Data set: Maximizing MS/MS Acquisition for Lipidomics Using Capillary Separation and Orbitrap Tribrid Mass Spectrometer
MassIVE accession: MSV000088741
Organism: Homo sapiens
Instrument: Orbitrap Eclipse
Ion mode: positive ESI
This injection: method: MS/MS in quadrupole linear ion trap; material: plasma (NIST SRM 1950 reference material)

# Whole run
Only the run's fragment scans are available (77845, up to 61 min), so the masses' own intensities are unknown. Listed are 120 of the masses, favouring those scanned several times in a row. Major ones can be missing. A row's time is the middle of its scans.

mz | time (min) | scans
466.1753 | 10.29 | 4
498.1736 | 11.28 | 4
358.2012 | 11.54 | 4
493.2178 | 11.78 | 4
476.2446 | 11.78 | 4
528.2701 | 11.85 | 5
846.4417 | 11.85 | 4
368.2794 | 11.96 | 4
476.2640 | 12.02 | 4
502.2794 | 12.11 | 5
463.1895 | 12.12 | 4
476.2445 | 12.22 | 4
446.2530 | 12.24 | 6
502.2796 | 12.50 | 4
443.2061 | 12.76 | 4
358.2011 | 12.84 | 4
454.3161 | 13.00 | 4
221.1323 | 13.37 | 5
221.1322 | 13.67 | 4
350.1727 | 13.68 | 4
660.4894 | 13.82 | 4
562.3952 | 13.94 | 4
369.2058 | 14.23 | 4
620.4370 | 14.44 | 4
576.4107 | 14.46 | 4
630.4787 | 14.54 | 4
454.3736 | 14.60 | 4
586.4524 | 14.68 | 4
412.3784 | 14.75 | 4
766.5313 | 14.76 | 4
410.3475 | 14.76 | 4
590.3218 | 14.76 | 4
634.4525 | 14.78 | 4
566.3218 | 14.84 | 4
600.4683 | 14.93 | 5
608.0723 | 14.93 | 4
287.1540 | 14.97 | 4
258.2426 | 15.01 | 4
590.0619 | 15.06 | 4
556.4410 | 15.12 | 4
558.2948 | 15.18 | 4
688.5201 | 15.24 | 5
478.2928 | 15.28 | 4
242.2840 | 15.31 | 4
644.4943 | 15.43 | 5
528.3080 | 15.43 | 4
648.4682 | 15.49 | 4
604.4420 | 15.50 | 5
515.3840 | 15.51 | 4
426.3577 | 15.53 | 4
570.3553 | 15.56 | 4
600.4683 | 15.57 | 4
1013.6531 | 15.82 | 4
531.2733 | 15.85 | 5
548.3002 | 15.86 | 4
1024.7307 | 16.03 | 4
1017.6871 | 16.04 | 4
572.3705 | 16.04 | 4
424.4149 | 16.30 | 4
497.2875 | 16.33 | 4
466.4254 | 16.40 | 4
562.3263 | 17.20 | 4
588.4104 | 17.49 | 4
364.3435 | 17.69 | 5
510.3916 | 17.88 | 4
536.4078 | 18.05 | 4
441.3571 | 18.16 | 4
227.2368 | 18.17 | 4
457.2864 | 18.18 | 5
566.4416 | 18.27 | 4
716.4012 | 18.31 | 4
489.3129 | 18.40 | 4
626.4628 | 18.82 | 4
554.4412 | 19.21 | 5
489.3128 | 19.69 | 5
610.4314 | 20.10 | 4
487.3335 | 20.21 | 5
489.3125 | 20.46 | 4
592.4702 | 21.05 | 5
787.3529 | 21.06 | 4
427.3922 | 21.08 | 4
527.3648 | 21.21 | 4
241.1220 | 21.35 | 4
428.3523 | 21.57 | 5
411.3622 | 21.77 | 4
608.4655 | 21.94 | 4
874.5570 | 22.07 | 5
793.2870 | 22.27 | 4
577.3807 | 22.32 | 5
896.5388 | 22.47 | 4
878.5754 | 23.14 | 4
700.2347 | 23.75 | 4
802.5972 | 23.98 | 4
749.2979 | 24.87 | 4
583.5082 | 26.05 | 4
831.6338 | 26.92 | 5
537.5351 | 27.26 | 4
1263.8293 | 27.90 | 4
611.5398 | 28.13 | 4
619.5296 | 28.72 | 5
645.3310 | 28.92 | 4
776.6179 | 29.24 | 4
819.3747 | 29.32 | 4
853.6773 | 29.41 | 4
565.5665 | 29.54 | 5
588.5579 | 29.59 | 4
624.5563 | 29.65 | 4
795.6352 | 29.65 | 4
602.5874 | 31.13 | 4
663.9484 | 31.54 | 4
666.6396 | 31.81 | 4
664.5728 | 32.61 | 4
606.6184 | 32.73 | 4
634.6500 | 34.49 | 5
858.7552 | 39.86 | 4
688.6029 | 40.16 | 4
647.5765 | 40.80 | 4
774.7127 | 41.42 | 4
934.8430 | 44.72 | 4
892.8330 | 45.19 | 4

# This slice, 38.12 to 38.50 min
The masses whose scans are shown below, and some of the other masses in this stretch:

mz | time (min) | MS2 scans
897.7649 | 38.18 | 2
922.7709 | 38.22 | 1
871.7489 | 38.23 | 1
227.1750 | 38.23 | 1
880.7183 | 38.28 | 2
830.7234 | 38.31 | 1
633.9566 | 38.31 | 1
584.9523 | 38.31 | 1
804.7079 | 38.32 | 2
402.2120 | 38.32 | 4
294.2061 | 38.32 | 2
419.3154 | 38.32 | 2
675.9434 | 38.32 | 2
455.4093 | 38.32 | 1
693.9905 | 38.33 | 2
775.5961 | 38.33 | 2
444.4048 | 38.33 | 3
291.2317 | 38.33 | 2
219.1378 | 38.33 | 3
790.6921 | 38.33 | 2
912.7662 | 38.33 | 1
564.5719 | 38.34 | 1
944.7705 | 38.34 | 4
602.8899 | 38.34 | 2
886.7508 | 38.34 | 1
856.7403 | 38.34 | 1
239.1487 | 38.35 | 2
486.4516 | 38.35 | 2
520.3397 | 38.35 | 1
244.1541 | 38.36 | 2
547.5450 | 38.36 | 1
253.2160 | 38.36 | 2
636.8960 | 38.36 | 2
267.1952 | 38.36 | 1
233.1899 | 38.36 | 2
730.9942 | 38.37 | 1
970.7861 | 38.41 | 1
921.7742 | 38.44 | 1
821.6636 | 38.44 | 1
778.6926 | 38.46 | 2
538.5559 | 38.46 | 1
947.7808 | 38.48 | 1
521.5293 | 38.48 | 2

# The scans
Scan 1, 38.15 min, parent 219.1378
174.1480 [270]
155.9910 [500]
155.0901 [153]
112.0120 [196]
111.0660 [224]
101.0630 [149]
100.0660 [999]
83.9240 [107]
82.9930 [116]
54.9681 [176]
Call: No formula scored well. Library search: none.

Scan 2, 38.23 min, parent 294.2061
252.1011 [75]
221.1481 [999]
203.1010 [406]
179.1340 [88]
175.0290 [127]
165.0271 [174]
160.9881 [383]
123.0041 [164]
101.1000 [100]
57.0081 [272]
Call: Ion formula probably C17H28NO3+. Some main peaks are unassigned, so the spectrum may be mixed.

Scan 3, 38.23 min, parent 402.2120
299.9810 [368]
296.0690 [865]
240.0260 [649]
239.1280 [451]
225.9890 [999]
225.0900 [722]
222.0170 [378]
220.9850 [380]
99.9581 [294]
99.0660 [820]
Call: Likely siloxane background ion. A better scan would help confirm this.

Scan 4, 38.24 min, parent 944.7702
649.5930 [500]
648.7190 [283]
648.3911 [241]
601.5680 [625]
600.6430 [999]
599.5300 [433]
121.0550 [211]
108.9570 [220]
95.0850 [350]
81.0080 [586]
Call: Composition C61H102NO6+; not identified further.

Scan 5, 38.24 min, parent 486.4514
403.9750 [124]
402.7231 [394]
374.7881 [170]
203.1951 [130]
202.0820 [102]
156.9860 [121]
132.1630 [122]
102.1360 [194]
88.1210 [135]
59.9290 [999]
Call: Ion formula probably C29H60NO4+. Some main peaks are unassigned, so the spectrum may be mixed.

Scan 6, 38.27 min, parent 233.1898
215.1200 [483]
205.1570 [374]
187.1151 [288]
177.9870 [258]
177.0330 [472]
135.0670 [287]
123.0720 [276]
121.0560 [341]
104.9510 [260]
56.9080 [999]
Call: Ion formula probably C16H25O+. A better scan would help confirm this. Some main peaks are unassigned, so the spectrum may be mixed.

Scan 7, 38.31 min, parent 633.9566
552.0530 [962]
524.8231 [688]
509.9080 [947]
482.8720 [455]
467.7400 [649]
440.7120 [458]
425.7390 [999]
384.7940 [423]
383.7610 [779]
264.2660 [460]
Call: Likely inorganic or metal-containing ion.

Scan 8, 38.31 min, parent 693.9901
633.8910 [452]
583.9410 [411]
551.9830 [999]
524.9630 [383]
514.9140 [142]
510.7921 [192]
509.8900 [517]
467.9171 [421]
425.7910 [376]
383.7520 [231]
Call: Likely inorganic or metal-containing ion.

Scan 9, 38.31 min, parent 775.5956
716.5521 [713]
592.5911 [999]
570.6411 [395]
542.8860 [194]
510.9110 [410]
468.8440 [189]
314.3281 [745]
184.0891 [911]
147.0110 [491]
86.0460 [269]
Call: Probably PC 34:2, C42H80NO8P, as [M+NH4]+.

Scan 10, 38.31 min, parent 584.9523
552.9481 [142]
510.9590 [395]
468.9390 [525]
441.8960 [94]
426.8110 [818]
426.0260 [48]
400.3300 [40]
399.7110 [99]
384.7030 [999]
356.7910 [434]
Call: Likely inorganic or metal-containing ion.

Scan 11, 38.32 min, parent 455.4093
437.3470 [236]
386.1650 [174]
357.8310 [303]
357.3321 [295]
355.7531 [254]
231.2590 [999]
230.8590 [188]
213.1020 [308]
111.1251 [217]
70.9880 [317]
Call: Ion formula probably C28H55O4+. Another ion of the same compound would help confirm this. Some main peaks are unassigned, so the spectrum may be mixed.

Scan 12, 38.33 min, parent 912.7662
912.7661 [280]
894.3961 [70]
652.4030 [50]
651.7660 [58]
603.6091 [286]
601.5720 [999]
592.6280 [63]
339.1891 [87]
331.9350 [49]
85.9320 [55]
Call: Ion formula probably C57H102NO7+. Another ion of the same compound would help confirm this.

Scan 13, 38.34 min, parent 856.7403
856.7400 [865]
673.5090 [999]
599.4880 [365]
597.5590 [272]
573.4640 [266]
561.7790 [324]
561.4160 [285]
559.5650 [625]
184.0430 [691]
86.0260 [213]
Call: Ion formula probably C54H98NO6+. Some main peaks are unassigned, so the spectrum may be mixed.

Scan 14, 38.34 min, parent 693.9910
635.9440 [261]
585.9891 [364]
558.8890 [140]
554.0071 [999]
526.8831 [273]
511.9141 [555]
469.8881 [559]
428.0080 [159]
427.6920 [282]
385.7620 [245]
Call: Likely inorganic or metal-containing ion.

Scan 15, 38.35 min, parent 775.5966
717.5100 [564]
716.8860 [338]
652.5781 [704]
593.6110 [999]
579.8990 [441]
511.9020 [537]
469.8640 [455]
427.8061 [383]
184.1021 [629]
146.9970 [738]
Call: Probably PC 34:2, C42H80NO8P, as [M+NH4]+. Some main peaks are unassigned, so the spectrum may be mixed.

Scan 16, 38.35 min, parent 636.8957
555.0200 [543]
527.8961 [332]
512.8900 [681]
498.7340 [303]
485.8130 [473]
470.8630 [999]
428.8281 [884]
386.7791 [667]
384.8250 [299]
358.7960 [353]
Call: Likely inorganic or metal-containing ion.

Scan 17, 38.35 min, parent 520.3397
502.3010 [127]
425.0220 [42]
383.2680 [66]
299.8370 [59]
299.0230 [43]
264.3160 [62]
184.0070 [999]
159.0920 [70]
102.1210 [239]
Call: Composition C26H51NO7P+; not identified further. A better scan would help confirm this.

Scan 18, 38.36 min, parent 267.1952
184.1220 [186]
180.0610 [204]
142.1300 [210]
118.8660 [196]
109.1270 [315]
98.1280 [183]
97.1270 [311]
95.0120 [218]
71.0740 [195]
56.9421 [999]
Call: No formula scored well. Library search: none.

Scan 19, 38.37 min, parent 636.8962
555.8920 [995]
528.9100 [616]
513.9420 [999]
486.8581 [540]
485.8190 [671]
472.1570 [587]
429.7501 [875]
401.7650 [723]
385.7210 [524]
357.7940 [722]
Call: Likely inorganic or metal-containing ion.

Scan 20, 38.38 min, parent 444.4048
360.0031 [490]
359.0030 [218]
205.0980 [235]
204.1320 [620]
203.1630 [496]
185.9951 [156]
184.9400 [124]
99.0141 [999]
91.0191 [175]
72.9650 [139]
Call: Ion formula probably C26H54NO4+. Some main peaks are unassigned, so the spectrum may be mixed.

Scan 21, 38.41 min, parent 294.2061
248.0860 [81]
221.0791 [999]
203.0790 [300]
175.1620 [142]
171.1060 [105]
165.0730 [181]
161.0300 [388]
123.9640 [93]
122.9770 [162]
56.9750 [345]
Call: Ion formula probably C17H28NO3+. A better scan would help confirm this. Some main peaks are unassigned, so the spectrum may be mixed.

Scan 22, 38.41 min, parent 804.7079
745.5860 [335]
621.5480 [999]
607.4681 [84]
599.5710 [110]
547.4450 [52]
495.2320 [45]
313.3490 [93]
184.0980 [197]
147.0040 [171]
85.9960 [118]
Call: Ion formula probably C50H94NO6+. A better scan would help confirm this.

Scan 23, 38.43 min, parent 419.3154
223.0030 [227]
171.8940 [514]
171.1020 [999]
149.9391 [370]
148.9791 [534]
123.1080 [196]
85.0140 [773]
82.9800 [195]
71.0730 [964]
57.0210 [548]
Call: Ion formula probably C26H43O4+. Some main peaks are unassigned, so the spectrum may be mixed.

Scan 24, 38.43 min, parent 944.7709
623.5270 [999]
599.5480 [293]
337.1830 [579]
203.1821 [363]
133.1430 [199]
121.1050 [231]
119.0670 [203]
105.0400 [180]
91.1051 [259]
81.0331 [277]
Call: Composition C61H102NO6+; not identified further.

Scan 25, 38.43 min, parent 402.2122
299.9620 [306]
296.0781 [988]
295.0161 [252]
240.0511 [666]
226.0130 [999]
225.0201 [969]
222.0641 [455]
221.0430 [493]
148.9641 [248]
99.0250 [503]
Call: Likely siloxane background ion. A better scan would help confirm this.

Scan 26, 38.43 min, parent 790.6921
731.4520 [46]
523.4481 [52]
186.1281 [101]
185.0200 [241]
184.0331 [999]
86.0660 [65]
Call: Ion formula probably C49H92NO6+. Some main peaks are unassigned, so the spectrum may be mixed.

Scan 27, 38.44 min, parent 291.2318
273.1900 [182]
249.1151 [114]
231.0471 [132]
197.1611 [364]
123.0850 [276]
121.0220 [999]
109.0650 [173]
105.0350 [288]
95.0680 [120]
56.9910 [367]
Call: Ion formula probably C19H31O2+. Some main peaks are unassigned, so the spectrum may be mixed.

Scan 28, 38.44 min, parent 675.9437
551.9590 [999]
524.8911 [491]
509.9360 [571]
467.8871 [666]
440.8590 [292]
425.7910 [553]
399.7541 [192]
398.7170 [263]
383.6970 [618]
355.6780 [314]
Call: Likely inorganic or metal-containing ion.

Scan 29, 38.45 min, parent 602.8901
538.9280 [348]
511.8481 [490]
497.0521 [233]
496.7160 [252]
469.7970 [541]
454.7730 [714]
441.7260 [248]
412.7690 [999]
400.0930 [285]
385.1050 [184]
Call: Likely inorganic or metal-containing ion.

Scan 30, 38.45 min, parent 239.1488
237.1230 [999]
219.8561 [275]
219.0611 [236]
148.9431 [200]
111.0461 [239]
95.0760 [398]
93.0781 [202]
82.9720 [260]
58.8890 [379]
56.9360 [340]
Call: No formula scored well. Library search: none.

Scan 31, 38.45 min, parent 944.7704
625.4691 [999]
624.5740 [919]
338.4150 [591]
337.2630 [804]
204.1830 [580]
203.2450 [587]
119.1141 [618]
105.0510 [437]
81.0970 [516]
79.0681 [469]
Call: Ion formula probably C61H102NO6+. Some main peaks are unassigned, so the spectrum may be mixed.

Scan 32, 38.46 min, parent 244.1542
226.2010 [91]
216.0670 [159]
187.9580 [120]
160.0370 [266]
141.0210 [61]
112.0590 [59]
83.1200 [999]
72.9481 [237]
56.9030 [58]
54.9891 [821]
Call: Ion formula probably C12H22NO4+. Some main peaks are unassigned, so the spectrum may be mixed.

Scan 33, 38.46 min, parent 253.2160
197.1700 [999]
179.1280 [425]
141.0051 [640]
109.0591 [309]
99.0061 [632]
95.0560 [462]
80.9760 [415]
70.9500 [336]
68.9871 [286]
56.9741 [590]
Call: Ion formula probably C16H29O2+. Some main peaks are unassigned, so the spectrum may be mixed.

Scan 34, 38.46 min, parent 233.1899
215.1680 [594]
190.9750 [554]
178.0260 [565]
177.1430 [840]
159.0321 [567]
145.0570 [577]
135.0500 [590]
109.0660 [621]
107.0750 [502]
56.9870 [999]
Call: Ion formula probably C16H25O+. A better scan would help confirm this. Some main peaks are unassigned, so the spectrum may be mixed.

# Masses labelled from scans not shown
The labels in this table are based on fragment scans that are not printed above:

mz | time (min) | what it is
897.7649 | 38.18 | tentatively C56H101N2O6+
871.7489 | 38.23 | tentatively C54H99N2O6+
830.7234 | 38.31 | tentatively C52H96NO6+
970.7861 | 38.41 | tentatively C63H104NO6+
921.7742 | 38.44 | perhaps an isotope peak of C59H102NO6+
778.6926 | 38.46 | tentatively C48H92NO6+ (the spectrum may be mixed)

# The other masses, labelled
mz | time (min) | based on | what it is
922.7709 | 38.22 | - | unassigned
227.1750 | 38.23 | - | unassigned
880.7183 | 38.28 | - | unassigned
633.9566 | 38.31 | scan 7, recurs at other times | probably an inorganic or metal-containing ion (perhaps background, or a peak's tail)
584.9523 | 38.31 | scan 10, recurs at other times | probably an inorganic or metal-containing ion (perhaps background, or a peak's tail)
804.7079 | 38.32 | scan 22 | tentatively C50H94NO6+
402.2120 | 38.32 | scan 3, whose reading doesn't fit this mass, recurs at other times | unassigned (perhaps background, or a peak's tail)
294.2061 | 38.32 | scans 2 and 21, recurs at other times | tentatively C17H28NO3+ (the spectrum may be mixed) (perhaps background, or a peak's tail)
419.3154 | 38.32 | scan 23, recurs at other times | tentatively C26H43O4+ (the spectrum may be mixed) (perhaps background, or a peak's tail)
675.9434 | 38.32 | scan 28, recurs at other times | probably an inorganic or metal-containing ion (perhaps background, or a peak's tail)
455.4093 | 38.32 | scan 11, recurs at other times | tentatively C28H55O4+ (the spectrum may be mixed) (perhaps background, or a peak's tail)
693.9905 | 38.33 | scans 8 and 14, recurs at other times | probably an inorganic or metal-containing ion (perhaps background, or a peak's tail)
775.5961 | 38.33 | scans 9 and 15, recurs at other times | likely PC 34:2, C42H80NO8P [M+NH4]+ (perhaps background, or a peak's tail)
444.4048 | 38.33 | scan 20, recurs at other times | tentatively C26H54NO4+ (the spectrum may be mixed) (perhaps background, or a peak's tail)
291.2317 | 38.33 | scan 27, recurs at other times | tentatively C19H31O2+ (the spectrum may be mixed) (perhaps background, or a peak's tail)
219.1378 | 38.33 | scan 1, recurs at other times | unassigned (perhaps background, or a peak's tail)
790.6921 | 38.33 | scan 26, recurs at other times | tentatively C49H92NO6+ (the spectrum may be mixed) (perhaps background, or a peak's tail)
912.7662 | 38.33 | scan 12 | tentatively C57H102NO7+
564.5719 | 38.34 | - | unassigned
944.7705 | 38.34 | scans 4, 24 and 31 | probably C61H102NO6+
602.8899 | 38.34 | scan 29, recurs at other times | probably an inorganic or metal-containing ion (perhaps background, or a peak's tail)
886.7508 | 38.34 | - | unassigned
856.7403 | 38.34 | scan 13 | tentatively C54H98NO6+ (the spectrum may be mixed)
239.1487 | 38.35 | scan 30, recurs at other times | unassigned (perhaps background, or a peak's tail)
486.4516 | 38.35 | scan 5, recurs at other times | tentatively C29H60NO4+ (the spectrum may be mixed) (perhaps background, or a peak's tail)
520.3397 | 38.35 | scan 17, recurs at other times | probably C26H51NO7P+ (perhaps background, or a peak's tail)
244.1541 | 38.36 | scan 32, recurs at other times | tentatively C12H22NO4+ (the spectrum may be mixed) (perhaps background, or a peak's tail)
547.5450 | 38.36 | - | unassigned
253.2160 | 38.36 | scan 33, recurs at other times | tentatively C16H29O2+ (the spectrum may be mixed) (perhaps background, or a peak's tail)
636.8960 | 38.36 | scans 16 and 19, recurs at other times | probably an inorganic or metal-containing ion (perhaps background, or a peak's tail)
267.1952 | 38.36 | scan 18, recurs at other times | unassigned (perhaps background, or a peak's tail)
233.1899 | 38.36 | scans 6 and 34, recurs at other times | tentatively C16H25O+ (the spectrum may be mixed) (perhaps background, or a peak's tail)
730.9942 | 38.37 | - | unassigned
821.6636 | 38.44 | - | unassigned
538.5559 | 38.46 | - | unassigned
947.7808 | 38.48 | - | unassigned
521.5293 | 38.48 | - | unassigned